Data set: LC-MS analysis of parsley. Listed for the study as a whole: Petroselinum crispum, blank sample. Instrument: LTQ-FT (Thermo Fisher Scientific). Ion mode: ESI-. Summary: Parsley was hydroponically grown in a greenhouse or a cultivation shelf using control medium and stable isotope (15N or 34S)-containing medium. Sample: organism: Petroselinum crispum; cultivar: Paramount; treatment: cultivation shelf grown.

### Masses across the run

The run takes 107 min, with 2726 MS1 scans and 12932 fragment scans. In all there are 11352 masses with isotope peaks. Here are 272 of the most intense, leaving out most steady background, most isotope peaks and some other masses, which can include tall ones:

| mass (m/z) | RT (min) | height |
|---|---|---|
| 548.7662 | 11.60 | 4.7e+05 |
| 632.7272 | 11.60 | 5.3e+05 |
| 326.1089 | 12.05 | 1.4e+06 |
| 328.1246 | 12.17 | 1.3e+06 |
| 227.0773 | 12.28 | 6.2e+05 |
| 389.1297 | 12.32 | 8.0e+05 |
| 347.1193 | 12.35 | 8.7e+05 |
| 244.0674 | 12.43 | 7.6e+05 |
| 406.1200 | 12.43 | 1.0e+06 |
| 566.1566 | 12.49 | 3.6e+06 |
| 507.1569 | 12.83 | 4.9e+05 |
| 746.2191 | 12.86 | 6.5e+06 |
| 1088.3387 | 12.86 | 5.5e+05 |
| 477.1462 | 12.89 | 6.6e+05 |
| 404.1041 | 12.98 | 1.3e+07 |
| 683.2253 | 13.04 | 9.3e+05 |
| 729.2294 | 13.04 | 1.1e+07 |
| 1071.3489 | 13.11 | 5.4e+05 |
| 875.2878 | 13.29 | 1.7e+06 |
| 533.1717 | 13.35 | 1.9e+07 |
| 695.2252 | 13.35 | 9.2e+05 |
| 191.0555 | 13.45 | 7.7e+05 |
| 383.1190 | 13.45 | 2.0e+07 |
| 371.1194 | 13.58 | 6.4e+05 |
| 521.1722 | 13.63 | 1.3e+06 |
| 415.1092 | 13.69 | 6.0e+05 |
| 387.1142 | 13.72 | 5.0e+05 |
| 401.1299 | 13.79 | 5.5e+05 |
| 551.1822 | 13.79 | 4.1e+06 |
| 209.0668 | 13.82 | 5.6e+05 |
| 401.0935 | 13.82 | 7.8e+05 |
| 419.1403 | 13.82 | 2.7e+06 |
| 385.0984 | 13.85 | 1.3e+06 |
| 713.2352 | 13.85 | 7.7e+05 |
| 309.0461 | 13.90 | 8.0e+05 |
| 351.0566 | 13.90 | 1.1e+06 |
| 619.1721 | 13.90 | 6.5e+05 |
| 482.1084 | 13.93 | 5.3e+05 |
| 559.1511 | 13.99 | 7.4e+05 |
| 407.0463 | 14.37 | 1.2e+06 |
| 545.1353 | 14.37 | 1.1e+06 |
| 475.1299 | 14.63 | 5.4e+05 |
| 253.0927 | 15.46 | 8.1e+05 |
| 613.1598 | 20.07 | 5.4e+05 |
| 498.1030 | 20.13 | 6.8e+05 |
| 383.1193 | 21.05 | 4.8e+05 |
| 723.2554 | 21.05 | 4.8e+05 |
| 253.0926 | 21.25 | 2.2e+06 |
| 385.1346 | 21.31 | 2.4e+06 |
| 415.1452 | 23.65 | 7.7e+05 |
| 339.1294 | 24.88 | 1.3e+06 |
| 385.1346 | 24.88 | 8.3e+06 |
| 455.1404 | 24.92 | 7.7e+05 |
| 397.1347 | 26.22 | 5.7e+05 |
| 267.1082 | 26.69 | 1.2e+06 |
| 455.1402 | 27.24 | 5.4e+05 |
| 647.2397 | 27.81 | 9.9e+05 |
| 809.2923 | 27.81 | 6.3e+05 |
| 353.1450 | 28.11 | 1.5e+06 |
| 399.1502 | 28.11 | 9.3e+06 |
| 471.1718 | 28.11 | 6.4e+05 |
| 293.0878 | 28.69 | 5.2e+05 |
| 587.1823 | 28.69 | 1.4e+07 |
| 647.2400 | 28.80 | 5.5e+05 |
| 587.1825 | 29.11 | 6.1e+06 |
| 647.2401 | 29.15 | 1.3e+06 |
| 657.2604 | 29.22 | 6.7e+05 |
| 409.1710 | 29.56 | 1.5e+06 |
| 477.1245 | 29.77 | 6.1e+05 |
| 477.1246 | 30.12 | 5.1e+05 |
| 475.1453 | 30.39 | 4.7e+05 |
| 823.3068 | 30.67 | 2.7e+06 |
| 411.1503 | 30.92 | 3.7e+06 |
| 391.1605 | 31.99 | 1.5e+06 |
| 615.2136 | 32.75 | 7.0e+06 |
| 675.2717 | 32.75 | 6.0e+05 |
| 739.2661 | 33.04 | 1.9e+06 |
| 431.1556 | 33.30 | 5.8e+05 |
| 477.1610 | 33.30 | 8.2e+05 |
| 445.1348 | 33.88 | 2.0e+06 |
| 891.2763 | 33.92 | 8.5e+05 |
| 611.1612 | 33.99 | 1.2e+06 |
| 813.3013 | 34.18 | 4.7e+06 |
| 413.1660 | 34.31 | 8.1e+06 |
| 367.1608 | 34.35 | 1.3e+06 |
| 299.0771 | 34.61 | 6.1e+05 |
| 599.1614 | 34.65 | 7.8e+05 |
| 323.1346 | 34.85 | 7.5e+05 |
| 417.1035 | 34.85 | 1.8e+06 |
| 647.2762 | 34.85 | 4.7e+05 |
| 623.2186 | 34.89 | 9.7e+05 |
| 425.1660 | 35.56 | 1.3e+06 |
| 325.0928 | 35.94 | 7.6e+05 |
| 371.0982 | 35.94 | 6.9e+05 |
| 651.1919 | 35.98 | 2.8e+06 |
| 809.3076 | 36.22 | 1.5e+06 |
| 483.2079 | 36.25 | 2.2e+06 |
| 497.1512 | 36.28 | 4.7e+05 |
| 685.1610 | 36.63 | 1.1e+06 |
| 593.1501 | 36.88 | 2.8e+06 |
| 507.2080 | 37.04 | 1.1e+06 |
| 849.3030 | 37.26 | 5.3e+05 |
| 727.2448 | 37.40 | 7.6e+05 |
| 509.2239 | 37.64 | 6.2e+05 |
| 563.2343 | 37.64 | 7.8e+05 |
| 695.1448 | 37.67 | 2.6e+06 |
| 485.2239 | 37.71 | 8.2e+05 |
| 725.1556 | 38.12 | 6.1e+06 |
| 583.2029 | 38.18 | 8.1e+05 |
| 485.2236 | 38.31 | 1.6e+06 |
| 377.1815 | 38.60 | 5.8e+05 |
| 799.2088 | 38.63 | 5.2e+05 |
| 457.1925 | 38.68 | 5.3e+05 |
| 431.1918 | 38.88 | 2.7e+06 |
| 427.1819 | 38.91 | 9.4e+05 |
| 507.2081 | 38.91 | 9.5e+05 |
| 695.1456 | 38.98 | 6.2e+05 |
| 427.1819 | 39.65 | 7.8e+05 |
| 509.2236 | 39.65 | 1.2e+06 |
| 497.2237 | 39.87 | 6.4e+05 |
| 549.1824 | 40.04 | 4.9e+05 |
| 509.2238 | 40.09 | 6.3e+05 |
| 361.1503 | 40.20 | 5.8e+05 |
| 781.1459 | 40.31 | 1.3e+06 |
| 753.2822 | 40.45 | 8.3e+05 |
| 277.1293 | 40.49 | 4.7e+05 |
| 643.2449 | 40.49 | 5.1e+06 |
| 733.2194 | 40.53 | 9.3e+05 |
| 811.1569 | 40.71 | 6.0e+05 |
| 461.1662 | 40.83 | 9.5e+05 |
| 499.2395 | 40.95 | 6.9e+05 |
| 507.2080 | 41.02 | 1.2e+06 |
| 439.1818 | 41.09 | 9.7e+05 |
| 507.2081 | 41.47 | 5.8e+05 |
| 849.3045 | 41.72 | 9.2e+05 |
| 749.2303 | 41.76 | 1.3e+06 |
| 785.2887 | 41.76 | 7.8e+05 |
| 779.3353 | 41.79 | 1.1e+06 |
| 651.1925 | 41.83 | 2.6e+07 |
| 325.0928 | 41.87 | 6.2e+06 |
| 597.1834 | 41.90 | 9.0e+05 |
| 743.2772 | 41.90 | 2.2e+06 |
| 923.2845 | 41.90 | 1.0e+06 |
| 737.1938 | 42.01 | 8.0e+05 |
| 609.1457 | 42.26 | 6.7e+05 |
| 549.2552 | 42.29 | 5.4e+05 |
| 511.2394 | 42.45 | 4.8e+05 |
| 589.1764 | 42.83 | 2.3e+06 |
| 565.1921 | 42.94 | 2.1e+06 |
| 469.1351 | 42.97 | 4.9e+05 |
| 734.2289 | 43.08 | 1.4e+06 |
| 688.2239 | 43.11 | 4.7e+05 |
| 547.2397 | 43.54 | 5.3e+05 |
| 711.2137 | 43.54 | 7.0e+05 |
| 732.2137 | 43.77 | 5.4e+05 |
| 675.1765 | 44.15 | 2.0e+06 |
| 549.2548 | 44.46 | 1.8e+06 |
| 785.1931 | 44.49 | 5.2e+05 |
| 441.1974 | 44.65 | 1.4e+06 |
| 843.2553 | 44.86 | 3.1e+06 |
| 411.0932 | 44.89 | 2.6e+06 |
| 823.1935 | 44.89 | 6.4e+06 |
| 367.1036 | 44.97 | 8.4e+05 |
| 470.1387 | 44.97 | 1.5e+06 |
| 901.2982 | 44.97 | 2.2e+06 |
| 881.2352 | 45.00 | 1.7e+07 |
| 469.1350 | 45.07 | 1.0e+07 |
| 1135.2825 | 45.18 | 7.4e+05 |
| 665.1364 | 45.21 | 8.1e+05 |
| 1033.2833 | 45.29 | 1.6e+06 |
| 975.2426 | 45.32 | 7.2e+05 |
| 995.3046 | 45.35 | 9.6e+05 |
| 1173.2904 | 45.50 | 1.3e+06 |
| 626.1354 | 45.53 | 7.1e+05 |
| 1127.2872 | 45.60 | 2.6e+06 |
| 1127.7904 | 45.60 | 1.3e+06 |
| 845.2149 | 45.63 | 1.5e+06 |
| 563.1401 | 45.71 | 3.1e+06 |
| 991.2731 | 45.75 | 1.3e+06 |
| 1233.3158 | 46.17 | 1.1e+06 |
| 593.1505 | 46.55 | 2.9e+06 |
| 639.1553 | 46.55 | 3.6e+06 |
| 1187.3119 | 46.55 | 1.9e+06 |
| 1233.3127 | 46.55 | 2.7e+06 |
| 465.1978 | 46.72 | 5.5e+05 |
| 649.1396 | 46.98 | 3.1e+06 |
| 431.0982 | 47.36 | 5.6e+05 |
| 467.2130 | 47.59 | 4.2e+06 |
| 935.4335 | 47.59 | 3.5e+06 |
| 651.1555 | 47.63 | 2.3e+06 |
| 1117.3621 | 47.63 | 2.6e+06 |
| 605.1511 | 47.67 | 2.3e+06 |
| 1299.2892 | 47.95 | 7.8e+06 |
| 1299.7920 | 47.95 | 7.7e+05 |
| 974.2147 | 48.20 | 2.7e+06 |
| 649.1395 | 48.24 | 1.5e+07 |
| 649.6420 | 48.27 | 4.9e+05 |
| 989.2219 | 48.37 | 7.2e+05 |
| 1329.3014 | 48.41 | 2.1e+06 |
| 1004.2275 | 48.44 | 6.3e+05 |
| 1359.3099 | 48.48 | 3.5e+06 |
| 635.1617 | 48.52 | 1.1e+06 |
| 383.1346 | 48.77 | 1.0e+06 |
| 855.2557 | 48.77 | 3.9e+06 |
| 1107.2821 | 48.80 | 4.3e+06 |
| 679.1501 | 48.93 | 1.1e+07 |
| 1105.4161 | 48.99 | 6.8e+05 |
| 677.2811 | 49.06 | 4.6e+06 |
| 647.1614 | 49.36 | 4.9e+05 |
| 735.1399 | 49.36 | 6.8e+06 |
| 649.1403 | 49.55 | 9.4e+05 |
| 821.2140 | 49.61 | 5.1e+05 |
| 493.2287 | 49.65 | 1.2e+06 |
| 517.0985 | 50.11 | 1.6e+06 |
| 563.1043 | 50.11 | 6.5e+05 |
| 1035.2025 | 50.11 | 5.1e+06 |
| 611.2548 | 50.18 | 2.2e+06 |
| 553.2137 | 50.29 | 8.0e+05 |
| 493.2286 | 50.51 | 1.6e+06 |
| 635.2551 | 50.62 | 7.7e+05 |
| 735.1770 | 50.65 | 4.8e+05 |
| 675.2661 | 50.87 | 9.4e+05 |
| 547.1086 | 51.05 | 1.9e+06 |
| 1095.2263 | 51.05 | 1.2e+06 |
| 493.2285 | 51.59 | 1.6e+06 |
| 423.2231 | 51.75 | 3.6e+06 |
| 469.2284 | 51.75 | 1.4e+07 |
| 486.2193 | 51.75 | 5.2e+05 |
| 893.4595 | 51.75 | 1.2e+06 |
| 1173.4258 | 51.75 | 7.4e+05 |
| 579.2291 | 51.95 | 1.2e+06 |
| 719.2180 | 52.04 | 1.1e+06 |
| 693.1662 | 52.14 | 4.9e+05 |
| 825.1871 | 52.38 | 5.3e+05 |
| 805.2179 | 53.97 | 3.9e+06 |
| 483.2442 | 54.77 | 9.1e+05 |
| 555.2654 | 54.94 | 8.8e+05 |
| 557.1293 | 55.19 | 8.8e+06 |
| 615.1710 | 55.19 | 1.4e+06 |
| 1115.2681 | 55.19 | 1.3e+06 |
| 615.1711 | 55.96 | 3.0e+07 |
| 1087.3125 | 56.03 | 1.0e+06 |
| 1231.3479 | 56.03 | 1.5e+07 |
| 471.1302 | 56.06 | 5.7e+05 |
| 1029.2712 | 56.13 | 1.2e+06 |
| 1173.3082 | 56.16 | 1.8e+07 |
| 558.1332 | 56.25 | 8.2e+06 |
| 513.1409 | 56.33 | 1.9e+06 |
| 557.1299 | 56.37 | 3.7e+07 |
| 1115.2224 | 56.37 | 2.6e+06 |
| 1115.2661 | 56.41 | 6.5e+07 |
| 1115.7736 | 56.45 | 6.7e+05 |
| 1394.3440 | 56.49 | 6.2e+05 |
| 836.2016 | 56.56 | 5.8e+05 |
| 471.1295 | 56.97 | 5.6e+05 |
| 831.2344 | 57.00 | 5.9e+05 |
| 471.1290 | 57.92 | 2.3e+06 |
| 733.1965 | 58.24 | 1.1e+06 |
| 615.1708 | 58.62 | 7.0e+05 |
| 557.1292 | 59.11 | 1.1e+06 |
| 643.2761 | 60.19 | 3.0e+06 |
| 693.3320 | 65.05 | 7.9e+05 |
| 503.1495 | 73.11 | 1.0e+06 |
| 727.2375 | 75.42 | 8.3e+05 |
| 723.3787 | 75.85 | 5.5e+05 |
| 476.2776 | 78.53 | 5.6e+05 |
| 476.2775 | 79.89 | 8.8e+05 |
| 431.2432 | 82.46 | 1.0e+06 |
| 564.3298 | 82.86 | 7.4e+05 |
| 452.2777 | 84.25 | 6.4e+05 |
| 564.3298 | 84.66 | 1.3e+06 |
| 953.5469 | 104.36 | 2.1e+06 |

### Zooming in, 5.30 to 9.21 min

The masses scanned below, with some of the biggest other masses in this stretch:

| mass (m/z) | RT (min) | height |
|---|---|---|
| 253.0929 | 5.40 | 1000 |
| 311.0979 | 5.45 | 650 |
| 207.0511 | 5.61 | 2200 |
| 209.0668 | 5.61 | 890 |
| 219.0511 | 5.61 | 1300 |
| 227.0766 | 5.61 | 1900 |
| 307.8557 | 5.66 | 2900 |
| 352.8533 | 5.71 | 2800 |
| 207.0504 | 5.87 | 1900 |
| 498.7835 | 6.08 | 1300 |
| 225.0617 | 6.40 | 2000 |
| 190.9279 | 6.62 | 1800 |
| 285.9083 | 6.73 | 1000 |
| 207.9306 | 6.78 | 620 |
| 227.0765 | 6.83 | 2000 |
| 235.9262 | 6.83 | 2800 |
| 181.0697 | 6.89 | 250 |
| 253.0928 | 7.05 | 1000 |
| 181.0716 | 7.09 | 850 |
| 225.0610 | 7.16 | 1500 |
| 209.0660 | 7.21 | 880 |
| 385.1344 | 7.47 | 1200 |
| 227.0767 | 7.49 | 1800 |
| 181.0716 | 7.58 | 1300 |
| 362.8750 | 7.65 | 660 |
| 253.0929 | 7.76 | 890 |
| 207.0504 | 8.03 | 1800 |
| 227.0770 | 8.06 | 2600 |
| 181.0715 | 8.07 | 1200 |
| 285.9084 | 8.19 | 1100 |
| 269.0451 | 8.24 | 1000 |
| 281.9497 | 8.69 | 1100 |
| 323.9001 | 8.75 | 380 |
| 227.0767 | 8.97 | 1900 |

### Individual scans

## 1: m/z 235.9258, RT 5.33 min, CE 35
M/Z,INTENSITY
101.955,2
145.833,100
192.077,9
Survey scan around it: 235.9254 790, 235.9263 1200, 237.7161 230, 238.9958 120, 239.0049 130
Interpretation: Reads as inorganic or metal-containing ion.

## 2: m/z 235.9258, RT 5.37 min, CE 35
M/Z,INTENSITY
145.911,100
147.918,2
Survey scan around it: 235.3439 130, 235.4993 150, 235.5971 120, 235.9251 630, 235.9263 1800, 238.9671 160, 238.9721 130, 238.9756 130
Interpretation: Reads as inorganic or metal-containing ion. A better scan would help confirm this.

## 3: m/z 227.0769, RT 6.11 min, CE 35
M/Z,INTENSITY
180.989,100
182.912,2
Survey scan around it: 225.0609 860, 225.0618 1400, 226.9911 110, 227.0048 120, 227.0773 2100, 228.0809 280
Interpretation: Ion formula probably C7H15O8-. A better scan would help confirm this. Some main peaks are unassigned, so the spectrum may be mixed.

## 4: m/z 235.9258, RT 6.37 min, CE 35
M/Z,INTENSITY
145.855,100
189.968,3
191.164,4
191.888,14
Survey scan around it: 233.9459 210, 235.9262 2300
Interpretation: Reads as inorganic or metal-containing ion.

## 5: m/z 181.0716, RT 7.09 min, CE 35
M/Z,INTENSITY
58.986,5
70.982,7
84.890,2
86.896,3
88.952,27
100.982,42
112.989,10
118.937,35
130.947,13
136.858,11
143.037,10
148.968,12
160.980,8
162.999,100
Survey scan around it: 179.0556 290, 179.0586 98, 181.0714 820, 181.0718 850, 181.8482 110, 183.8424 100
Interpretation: Ion formula probably C6H13O6-. Some main peaks are unassigned, so the spectrum may be mixed. The spectrum may be mixed.

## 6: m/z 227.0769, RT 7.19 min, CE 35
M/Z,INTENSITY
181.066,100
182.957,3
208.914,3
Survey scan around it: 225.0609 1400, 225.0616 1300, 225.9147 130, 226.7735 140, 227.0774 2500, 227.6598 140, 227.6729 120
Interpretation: Ion formula probably C7H15O8-. A better scan would help confirm this. Some main peaks are unassigned, so the spectrum may be mixed.

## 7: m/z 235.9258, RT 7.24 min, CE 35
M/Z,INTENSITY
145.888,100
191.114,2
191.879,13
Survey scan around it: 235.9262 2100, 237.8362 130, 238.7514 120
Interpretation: Reads as inorganic or metal-containing ion.

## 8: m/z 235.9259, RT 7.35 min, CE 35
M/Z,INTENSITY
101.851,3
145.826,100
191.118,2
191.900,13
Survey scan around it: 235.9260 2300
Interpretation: Reads as inorganic or metal-containing ion.

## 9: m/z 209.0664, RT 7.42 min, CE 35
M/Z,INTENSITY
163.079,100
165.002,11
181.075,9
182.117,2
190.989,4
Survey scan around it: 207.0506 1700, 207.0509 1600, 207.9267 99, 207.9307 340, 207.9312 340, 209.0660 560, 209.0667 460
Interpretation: Ion formula probably C7H13O7-. This ion alone may not settle the call. Some main peaks are unassigned, so the spectrum may be mixed.

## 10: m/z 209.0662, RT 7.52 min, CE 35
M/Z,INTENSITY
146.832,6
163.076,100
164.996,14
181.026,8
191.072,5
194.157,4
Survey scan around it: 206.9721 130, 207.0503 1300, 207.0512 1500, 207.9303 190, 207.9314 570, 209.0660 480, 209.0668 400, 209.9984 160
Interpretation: Ion formula probably C7H13O7-. This ion alone may not settle the call. Some main peaks are unassigned, so the spectrum may be mixed.

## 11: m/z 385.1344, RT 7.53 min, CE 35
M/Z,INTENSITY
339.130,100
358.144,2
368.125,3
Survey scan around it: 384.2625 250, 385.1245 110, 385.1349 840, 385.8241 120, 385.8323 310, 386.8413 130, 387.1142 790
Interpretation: Ion formula probably C14H25O12-.
Peaks:
339.130 = C13H23O10- (CH2O2 lost)

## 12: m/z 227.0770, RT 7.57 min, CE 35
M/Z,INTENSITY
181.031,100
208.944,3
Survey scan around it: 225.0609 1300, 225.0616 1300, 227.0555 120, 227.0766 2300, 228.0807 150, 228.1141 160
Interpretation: Ion formula probably C7H15O8-. This ion alone may not settle the call. Some main peaks are unassigned, so the spectrum may be mixed.

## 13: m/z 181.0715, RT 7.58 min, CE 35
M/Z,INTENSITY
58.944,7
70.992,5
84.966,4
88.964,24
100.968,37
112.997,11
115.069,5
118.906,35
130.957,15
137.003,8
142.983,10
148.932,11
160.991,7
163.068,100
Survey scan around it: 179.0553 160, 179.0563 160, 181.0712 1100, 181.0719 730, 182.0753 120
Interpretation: Ion formula probably C6H13O6-. A better scan would help confirm this. Some main peaks are unassigned, so the spectrum may be mixed.

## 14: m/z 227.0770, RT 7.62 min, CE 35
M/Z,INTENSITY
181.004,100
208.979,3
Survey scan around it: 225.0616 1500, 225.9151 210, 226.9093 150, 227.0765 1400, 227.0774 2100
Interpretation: Ion formula C7H15O8-; adduct and structure open. A better scan would help confirm this. Some main peaks are unassigned, so the spectrum may be mixed.

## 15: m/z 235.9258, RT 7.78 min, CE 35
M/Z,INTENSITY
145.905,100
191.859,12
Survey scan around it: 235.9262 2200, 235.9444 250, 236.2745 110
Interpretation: Reads as inorganic or metal-containing ion. A better scan would help confirm this.

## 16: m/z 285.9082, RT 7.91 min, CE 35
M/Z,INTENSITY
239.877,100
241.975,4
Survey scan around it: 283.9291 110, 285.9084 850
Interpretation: Reads as inorganic or metal-containing ion.

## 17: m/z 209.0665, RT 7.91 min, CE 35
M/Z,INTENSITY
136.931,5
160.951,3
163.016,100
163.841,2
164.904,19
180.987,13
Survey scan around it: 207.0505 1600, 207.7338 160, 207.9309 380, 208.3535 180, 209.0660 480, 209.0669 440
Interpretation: Ion formula probably C7H13O7-. This ion alone may not settle the call. Some main peaks are unassigned, so the spectrum may be mixed. The spectrum may be mixed.

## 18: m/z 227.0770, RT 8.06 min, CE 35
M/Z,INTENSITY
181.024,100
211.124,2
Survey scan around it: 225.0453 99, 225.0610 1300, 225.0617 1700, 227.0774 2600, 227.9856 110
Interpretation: Ion formula probably C7H15O8-. This ion alone may not settle the call. Some main peaks are unassigned, so the spectrum may be mixed.

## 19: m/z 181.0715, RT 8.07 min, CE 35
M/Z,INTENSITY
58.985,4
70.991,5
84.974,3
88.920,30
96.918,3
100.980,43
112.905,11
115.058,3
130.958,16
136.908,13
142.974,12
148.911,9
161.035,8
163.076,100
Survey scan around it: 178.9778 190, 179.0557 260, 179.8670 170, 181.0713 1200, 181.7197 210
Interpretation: Ion formula probably C6H13O6-. A better scan would help confirm this. Some main peaks are unassigned, so the spectrum may be mixed.

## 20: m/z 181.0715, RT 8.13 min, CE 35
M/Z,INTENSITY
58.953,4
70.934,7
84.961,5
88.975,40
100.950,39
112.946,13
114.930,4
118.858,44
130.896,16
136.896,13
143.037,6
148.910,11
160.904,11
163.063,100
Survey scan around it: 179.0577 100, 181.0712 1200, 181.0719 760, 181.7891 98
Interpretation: Ion formula probably C6H13O6-. Some main peaks are unassigned, so the spectrum may be mixed.

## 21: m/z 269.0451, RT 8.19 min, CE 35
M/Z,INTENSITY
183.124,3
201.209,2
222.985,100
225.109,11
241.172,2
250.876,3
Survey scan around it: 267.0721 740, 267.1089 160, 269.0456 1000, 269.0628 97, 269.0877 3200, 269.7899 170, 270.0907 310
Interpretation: Ion formula probably C15H9O5-. Some main peaks are unassigned, so the spectrum may be mixed. The spectrum may be mixed.

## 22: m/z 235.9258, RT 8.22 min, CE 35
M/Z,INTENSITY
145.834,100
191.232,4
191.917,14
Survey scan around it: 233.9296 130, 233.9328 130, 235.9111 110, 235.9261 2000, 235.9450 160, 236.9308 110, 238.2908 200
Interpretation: Reads as inorganic or metal-containing ion.

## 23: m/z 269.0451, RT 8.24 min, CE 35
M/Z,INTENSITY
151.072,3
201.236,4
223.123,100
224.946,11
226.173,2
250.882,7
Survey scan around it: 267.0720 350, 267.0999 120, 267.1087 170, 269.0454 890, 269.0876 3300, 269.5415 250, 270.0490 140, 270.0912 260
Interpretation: Ion formula probably C15H9O5-. Some main peaks are unassigned, so the spectrum may be mixed. The spectrum may be mixed.

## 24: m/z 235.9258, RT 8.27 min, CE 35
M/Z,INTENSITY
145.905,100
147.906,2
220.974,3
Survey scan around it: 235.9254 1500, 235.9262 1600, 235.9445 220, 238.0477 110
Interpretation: Reads as inorganic or metal-containing ion. The spectrum may be mixed.

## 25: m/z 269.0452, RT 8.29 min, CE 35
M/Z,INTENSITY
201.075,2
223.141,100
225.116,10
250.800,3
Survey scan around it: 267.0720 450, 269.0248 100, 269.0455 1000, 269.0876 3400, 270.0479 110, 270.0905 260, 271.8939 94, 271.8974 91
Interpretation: Ion formula C15H9O5-; adduct and structure open. A better scan would help confirm this. Some main peaks are unassigned, so the spectrum may be mixed. The spectrum may be mixed.

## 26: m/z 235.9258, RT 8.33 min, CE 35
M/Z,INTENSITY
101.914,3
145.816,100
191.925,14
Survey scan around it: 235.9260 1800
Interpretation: Reads as inorganic or metal-containing ion.

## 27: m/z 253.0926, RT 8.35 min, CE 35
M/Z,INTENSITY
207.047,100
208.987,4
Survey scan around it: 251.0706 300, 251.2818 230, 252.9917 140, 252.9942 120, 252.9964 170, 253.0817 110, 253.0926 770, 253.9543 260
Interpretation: Ion formula probably C9H17O8-. Some main peaks are unassigned, so the spectrum may be mixed.

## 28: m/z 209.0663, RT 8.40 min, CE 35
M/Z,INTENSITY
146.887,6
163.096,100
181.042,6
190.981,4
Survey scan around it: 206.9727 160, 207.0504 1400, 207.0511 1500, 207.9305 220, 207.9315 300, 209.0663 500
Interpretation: Ion formula probably C7H13O7-. This ion alone may not settle the call. Some main peaks are unassigned, so the spectrum may be mixed.

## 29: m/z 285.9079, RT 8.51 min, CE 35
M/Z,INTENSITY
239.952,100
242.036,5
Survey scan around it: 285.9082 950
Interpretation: Reads as inorganic or metal-containing ion.

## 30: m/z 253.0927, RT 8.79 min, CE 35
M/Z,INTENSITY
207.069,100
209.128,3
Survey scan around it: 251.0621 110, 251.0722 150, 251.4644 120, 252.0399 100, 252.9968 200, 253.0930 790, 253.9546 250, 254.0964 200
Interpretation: Ion formula probably C9H17O8-. A better scan would help confirm this. Some main peaks are unassigned, so the spectrum may be mixed.

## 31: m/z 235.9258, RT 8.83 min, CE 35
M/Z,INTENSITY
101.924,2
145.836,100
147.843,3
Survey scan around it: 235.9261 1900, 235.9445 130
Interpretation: Reads as inorganic or metal-containing ion.

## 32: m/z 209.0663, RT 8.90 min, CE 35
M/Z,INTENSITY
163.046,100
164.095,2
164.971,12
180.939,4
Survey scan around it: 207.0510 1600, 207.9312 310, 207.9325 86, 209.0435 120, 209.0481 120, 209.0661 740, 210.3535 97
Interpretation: Ion formula probably C7H13O7-. A better scan would help confirm this. Some main peaks are unassigned, so the spectrum may be mixed.

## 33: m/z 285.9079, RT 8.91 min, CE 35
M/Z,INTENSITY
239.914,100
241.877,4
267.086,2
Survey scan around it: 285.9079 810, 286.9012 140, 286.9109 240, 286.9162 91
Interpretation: Reads as inorganic or metal-containing ion.

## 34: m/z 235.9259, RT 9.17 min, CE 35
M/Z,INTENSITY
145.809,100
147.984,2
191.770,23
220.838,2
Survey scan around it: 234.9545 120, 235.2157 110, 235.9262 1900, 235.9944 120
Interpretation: Reads as inorganic or metal-containing ion.

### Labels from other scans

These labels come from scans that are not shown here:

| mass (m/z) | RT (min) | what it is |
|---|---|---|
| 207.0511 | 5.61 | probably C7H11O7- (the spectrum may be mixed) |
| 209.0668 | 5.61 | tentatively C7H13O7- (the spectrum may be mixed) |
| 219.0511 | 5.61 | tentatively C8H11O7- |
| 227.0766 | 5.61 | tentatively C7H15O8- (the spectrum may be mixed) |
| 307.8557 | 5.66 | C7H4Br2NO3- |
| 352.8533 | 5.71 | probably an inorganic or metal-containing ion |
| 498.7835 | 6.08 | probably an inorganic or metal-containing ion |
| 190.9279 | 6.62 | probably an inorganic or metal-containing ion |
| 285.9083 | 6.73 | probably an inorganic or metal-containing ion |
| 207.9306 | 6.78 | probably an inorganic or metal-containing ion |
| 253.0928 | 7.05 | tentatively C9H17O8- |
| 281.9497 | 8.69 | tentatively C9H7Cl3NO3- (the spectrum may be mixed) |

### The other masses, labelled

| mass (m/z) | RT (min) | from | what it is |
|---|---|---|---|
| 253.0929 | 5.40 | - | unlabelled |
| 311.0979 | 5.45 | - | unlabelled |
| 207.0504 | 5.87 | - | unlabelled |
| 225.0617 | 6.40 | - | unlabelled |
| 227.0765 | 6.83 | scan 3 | tentatively C7H15O8- (the spectrum may be mixed) |
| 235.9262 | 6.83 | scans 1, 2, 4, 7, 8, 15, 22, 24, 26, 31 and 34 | probably an inorganic or metal-containing ion |
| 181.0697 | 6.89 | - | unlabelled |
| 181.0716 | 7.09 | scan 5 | tentatively C6H13O6- (the spectrum may be mixed) |
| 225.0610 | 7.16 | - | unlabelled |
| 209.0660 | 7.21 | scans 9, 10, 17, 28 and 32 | tentatively C7H13O7- (the spectrum may be mixed) |
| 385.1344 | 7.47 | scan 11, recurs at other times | tentatively C14H25O12- (perhaps background, or a peak's tail) |
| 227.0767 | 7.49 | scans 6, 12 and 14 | tentatively C7H15O8- (the spectrum may be mixed) |
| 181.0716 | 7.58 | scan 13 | tentatively C6H13O6- (the spectrum may be mixed) |
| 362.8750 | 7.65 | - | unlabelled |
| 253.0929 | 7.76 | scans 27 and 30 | tentatively C9H17O8- (the spectrum may be mixed) |
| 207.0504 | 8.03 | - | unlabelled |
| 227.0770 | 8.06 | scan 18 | tentatively C7H15O8- (the spectrum may be mixed) |
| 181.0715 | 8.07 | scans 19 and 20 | tentatively C6H13O6- (the spectrum may be mixed) |
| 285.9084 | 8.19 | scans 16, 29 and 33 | probably an inorganic or metal-containing ion |
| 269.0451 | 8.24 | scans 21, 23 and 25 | tentatively C15H9O5- (the spectrum may be mixed) |
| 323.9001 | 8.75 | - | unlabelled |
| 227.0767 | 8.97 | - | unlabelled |